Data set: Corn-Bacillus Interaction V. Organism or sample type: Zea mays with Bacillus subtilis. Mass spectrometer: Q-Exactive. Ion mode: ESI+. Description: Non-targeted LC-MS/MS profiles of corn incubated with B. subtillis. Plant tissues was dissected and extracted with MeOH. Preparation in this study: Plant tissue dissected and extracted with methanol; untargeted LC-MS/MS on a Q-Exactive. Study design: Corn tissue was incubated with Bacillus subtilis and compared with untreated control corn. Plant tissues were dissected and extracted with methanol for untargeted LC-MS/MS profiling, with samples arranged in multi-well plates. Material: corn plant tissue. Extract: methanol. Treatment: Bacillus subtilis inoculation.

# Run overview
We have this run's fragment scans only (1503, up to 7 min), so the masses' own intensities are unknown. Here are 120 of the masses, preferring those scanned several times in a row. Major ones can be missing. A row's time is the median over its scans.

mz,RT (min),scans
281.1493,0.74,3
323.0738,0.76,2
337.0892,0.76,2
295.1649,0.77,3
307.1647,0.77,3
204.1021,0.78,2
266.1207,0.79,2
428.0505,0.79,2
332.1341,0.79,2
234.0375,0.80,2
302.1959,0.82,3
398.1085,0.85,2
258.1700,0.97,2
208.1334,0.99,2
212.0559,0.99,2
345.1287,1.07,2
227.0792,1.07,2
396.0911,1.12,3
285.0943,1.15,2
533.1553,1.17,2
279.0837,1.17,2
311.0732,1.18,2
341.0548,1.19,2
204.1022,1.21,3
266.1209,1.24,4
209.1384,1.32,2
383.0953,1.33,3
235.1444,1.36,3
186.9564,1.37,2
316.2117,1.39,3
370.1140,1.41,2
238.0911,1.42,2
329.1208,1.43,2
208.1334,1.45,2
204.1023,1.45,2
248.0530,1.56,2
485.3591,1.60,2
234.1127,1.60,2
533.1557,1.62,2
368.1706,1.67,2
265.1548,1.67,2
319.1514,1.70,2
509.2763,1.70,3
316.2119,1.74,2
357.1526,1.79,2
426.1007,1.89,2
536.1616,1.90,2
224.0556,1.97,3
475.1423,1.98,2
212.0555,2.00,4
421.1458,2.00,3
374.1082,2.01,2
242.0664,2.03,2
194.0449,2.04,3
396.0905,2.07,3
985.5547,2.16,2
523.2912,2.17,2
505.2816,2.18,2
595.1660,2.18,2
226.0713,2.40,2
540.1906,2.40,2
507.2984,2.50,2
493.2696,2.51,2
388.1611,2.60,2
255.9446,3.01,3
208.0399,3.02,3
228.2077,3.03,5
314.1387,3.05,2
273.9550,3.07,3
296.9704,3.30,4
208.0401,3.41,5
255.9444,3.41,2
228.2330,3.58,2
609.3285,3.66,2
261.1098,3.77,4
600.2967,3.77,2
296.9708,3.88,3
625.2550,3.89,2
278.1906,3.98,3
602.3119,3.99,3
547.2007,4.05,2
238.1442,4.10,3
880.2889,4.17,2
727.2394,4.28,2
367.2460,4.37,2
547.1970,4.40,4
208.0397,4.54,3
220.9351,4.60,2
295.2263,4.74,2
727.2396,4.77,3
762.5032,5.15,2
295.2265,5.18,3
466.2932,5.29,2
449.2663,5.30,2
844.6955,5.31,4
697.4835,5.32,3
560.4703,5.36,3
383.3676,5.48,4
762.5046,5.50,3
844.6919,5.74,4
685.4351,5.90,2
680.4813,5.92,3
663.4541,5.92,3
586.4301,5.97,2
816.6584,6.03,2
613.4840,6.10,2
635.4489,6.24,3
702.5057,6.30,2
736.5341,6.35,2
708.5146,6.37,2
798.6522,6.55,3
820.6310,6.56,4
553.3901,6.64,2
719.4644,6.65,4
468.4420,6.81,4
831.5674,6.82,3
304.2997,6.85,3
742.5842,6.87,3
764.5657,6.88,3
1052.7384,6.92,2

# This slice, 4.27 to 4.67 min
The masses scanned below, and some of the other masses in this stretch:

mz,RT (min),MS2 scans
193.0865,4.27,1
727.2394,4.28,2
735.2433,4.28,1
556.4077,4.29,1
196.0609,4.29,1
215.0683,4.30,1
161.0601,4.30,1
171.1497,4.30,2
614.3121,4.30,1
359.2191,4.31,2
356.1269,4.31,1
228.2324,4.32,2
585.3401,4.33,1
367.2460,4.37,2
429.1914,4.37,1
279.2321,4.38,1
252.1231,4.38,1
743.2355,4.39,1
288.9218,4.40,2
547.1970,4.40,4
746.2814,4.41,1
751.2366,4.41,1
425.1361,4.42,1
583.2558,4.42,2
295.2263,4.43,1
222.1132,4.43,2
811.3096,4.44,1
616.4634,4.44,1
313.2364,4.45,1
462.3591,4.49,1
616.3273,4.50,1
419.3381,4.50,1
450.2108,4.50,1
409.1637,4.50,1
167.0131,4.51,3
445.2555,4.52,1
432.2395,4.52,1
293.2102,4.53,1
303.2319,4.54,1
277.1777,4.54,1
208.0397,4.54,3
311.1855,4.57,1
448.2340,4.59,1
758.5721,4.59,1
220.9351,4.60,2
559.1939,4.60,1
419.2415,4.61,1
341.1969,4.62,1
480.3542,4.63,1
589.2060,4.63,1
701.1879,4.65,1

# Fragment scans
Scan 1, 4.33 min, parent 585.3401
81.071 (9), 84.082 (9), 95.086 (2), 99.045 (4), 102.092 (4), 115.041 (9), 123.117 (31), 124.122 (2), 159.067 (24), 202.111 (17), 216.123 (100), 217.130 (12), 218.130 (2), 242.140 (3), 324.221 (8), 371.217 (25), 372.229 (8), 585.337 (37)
Tentative composition C29H49N2O10+.
Fragment ions:
  m/z 81.071 C6H9+
  m/z 84.082 C5H10N+
  m/z 99.045 C5H7O2+
  m/z 123.117 C9H15+
  m/z 159.067 C10H9NO+•
  m/z 202.111 C12H14N2O+•
  m/z 216.123 C10H18NO4+
  m/z 371.217 C18H31N2O6+
  m/z 585.337 C29H49N2O10+ precursor

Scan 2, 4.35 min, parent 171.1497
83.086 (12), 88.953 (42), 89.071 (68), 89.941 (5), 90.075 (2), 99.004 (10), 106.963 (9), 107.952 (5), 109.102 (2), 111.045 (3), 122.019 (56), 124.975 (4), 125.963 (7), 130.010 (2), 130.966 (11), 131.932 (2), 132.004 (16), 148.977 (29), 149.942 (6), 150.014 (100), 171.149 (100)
Tentative composition C9H19N2O+. This spectrum alone may not be enough to confirm it. Much of the strong signal is not assigned to this ion.

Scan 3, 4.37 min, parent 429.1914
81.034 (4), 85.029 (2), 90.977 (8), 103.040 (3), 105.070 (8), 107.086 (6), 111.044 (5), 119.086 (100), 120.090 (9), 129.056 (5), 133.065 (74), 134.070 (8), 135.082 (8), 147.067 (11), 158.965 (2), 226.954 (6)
Tentative composition C24H29O7+.
Fragment ions:
  m/z 105.070 C8H9+
  m/z 107.086 C8H11+
  m/z 111.044 C6H7O2+
  m/z 119.086 C9H11+
  m/z 133.065 C9H9O+

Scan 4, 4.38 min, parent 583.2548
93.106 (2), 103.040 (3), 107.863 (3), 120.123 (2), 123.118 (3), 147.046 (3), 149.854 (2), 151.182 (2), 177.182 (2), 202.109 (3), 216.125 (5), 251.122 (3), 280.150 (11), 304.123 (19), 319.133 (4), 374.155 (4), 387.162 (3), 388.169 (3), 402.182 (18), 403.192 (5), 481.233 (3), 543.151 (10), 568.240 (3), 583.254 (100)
Tentative composition C30H40NaO10+. A better scan would help confirm this.

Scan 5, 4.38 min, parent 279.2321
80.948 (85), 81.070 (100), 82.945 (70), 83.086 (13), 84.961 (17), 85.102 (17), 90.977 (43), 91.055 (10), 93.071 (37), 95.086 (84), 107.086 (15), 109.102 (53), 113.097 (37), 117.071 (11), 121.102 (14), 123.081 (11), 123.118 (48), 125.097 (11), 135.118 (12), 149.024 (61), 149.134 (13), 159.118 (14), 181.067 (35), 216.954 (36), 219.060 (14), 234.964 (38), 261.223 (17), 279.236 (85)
Fragments with one fitting formula: 123.081 C8H11O+, 121.102 C9H13+, 107.086 C8H11+, 95.086 C7H11+, 93.071 C7H9+, 91.055 C7H7+, 85.102 C6H13+, 83.086 C6H11+, 81.070 C6H9+.

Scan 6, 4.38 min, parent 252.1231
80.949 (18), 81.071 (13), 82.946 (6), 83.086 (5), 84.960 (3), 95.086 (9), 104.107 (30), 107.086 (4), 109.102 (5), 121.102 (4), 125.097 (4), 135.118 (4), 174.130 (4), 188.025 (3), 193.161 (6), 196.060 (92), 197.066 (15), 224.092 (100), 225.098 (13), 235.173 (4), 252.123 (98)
[M+H]+ of C13H17NO4, probably CCOC(=O)c1cc(C(=O)OCC)c(C)nc1C.
Fragment ions:
  m/z 81.071 C6H9+
  m/z 83.086 C6H11+
  m/z 95.086 C7H11+
  m/z 104.107 C5H14NO+
  m/z 107.086 C8H11+
  m/z 196.060 C9H10NO4+
  m/z 224.092 C11H14NO4+
  m/z 252.123 C13H18NO4+ precursor
Possible structures for C13H17NO4 [M+H]+ (probability):
  CCOC(=O)c1cc(C(=O)OCC)c(C)nc1C 0.73
  something else 0.27

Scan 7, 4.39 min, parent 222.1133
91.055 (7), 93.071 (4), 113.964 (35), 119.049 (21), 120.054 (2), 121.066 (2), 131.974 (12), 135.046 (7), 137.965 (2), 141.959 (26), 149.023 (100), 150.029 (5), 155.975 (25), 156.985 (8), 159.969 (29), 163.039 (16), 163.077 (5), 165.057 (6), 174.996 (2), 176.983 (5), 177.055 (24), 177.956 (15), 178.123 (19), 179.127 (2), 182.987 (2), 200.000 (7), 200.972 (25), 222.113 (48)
Ion formula C12H16NO3+; adduct and structure open. A better scan would help confirm this.
Fragment ions:
  m/z 91.055 C7H7+
  m/z 93.071 C7H9+
  m/z 119.049 C8H7O+
  m/z 149.023 C8H5O3+
  m/z 163.039 C9H7O3+
  m/z 177.055 C10H9O3+
  m/z 178.123 C11H16NO+
  m/z 222.113 C12H16NO3+ precursor
Possible structures for C12H16NO3 [M]+ (probability):
  C[N+](C)(C)CC(=O)c1ccc(C(=O)O)cc1 (in silico) 0.09
  [2-(1,3-benzodioxol-5-yl)-2-oxoethyl]-trimethylazanium, C[N+](C)(C)CC(=O)c1ccc2c(c1)OCO2 0.03
  something else 0.88

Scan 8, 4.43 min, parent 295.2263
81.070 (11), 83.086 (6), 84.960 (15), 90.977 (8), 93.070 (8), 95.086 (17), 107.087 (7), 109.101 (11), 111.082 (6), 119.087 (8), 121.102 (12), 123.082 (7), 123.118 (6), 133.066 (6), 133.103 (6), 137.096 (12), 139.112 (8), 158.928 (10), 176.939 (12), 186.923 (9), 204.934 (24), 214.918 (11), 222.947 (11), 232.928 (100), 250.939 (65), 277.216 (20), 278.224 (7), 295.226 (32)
Tentative composition C18H31O3+. Much of the strong signal is not assigned to this ion.

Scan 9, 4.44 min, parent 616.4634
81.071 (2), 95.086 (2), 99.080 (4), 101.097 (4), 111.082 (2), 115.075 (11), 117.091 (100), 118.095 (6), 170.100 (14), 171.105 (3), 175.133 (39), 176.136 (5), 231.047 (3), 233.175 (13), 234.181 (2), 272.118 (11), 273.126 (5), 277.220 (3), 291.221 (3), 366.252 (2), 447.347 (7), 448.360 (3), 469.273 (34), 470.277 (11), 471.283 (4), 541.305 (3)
[M+NH4]+ of C30H62O11, probably PPG (10), CC(O)COC(C)COC(C)COC(C)COC(C)COC(C)COC(C)COC(C)COC(C)COC(C)CO.
Fragment ions:
  m/z 99.080 C6H11O+
  m/z 115.075 C6H11O2+
  m/z 117.091 C6H13O2+
  m/z 175.133 C9H19O3+
  m/z 233.175 C12H25O4+
Possible structures for C30H62O11 [M+NH4]+ (probability):
  PPG (10), CC(O)COC(C)COC(C)COC(C)COC(C)COC(C)COC(C)COC(C)COC(C)COC(C)CO 0.76
  something else 0.24

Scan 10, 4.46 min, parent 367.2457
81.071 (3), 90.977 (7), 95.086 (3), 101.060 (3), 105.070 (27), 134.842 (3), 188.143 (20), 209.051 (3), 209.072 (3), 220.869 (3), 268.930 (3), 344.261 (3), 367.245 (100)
Ion formula C19H36NaO5+; adduct and structure open. This ion alone may not settle the call.

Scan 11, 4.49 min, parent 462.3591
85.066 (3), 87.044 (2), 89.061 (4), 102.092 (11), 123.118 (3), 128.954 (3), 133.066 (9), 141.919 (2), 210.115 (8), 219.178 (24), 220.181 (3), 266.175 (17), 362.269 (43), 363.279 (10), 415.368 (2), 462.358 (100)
C28H48NO4+; most likely C28H47NO4 as [M+H]+. No structure assigned. A better scan would help confirm this.
Fragment ions:
  m/z 85.066 C5H9O+
  m/z 87.044 C4H7O2+
  m/z 102.092 C5H12NO+
  m/z 266.175 C15H24NO3+
  m/z 362.269 C22H36NO3+
  m/z 363.279 C22H37NO3+•
  m/z 462.358 C28H48NO4+ precursor
Possible structures for C28H47NO4 [M+H]+ (probability):
  CCCCc1cc(CCC(=O)OCCN2C(C)(C)CC(O)CC2(C)C)cc(CCCC)c1O 0.17
  CC(C)(C)c1cc(CCC(=O)OCCN2C(C)(C)CC(O)CC2(C)C)cc(C(C)(C)C)c1O (in silico) 0.07
  CC(C)(C)c1cc(CCC(=O)OC2CC(C)(C)N(CCO)C(C)(C)C2)cc(C(C)(C)C)c1O 0.06
  something else 0.70

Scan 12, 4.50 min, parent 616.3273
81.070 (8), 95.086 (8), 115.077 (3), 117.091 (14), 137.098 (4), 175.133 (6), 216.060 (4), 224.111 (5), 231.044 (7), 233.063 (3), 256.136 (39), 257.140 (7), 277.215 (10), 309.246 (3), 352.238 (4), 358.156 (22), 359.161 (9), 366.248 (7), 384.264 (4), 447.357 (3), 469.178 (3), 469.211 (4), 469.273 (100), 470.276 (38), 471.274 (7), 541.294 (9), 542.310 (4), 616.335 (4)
Fragments with one fitting formula: 95.086 C7H11+, 81.070 C6H9+.

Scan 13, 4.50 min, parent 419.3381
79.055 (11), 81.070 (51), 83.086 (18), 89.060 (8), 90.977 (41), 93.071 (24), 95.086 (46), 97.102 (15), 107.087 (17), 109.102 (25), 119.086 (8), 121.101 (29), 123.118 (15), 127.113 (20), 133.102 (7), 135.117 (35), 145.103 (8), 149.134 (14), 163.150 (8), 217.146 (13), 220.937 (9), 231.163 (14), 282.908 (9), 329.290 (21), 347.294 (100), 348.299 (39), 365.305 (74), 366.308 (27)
Precursor loses 3 H2O to 365.305. Fragments with one fitting formula: 135.117 C10H15+, 121.101 C9H13+, 119.086 C9H11+, 97.102 C7H13+, 95.086 C7H11+, 93.071 C7H9+, 89.060 C4H9O2+, 83.086 C6H11+, 81.070 C6H9+, 79.055 C6H7+. Candidate ion formulas, none certain: C23H47O6+, score 0.43; C24H43N4O2+, score 0.10.

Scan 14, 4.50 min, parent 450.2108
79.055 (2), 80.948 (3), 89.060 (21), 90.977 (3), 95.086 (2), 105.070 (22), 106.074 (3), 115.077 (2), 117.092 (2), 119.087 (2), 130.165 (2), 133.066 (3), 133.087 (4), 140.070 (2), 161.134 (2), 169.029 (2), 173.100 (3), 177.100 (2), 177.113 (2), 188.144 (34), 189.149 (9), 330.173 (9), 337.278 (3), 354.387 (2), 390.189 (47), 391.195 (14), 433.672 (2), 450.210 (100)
Precursor loses C2H4O2 to 390.189. Fragments with one fitting formula: 133.087 C6H13O3+, 117.092 C6H13O2+, 105.070 C8H9+, 89.060 C4H9O2+. Commonly read as 89.060 (polyethylene glycol unit), though other structures fit.

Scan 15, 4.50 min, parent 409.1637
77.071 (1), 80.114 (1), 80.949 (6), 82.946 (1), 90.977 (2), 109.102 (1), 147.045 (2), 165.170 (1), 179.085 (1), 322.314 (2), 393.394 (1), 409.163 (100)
Tentative composition C22H26NaO6+. A better scan would help confirm this.

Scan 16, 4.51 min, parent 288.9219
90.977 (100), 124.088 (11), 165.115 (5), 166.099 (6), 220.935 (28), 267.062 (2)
Likely inorganic or metal-containing ion.

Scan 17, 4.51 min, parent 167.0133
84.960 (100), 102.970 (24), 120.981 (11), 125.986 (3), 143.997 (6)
Likely inorganic or metal-containing ion.

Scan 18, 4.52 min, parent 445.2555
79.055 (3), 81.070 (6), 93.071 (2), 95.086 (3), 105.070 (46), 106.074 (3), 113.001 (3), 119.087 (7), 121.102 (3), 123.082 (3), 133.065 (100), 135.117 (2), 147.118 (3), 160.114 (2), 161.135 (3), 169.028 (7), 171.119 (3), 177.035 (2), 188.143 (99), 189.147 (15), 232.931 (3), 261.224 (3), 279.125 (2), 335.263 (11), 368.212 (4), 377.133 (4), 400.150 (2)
Fragments with one fitting formula: 105.070 C8H9+, 81.070 C6H9+.

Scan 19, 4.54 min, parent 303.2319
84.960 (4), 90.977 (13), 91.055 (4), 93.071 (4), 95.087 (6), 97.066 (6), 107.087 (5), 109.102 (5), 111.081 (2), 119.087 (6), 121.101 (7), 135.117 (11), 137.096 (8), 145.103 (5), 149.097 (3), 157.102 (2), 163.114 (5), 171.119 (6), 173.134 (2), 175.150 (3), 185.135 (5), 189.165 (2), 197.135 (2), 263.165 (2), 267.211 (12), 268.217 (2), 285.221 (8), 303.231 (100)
Ion formula C20H31O2+; adduct and structure open.

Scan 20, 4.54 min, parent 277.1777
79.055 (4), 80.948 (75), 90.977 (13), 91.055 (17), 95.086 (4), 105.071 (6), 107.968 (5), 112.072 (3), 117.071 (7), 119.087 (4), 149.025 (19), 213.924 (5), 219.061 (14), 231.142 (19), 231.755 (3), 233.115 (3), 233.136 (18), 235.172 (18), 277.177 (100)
Ion formula C15H26NaO3+; adduct and structure open. This ion alone may not settle the call. Much of the strong signal is not assigned to this ion.

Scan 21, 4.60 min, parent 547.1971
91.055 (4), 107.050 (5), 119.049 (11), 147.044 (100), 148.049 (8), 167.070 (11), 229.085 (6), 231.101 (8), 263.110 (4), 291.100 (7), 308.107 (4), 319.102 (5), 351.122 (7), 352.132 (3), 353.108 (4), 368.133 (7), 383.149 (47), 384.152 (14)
C31H31O9+; most likely C31H30O9 as [M+H]+. No structure assigned.
Fragment ions:
  m/z 91.055 C7H7+
  m/z 119.049 C8H7O+
  m/z 147.044 C9H7O2+
  m/z 167.070 C9H11O3+
  m/z 229.085 C14H13O3+
  m/z 231.101 C14H15O3+
  m/z 319.102 C13H19O9+
  m/z 351.122 C21H19O5+
  m/z 383.149 C22H23O6+

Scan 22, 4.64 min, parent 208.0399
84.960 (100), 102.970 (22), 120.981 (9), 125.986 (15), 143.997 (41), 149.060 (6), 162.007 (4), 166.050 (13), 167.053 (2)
Probably not a sample metabolite as such: calcium adduct ion, CaC7H10N3O2+.

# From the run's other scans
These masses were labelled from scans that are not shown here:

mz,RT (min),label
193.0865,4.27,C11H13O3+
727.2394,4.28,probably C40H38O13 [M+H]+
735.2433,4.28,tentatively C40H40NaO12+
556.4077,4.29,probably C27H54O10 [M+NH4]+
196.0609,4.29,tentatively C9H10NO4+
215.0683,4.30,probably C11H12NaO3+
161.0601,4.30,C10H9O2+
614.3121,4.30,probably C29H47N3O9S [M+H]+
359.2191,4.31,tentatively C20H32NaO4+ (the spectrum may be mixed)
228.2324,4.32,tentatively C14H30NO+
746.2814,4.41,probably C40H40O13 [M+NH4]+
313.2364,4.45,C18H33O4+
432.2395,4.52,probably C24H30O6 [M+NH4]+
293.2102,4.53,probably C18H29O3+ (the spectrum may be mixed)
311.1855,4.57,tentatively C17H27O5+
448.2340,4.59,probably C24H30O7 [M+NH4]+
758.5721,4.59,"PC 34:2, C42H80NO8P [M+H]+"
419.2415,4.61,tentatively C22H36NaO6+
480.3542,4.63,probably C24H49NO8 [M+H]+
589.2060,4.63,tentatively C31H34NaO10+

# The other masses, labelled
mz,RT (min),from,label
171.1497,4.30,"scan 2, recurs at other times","tentatively C9H19N2O+ (the spectrum may be mixed) (perhaps background, or a peak's tail)"
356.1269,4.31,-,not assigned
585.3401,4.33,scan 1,tentatively C29H49N2O10+
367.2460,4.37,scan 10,probably C19H36NaO5+
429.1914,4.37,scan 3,tentatively C24H29O7+
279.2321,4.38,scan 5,not assigned
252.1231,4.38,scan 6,"likely CCOC(=O)c1cc(C(=O)OCC)c(C)nc1C, C13H17NO4 [M+H]+"
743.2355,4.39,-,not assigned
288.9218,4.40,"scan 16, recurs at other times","probably an inorganic or metal-containing ion (perhaps background, or a peak's tail)"
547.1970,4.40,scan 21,probably C31H30O9 [M+H]+
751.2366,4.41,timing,probably [M+Na]+ of the molecule that gives 746.2814 (C40H40O13)
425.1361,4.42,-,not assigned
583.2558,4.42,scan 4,tentatively C30H40NaO10+
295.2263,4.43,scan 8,tentatively C18H31O3+ (the spectrum may be mixed)
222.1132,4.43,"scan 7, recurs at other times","probably C12H16NO3+ (perhaps background, or a peak's tail)"
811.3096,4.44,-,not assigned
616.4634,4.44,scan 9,"likely PPG (10), C30H62O11 [M+NH4]+, usually a lab contaminant"
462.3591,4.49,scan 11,probably C28H47NO4 [M+H]+
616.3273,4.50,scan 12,not assigned
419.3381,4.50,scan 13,not assigned
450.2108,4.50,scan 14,not assigned
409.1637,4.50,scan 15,tentatively C22H26NaO6+
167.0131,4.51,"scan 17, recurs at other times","probably an inorganic or metal-containing ion (perhaps background, or a peak's tail)"
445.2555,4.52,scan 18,not assigned
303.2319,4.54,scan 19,probably C20H31O2+
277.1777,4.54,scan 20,probably C15H26NaO3+ (the spectrum may be mixed)
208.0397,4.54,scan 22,probably a calcium adduct ion
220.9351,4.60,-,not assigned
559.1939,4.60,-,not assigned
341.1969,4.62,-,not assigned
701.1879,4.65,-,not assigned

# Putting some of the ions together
- At 4.41 min, 2 masses probably come from one molecule, C40H40O13: 746.2814 [M+NH4]+ and 751.2366 [M+Na]+.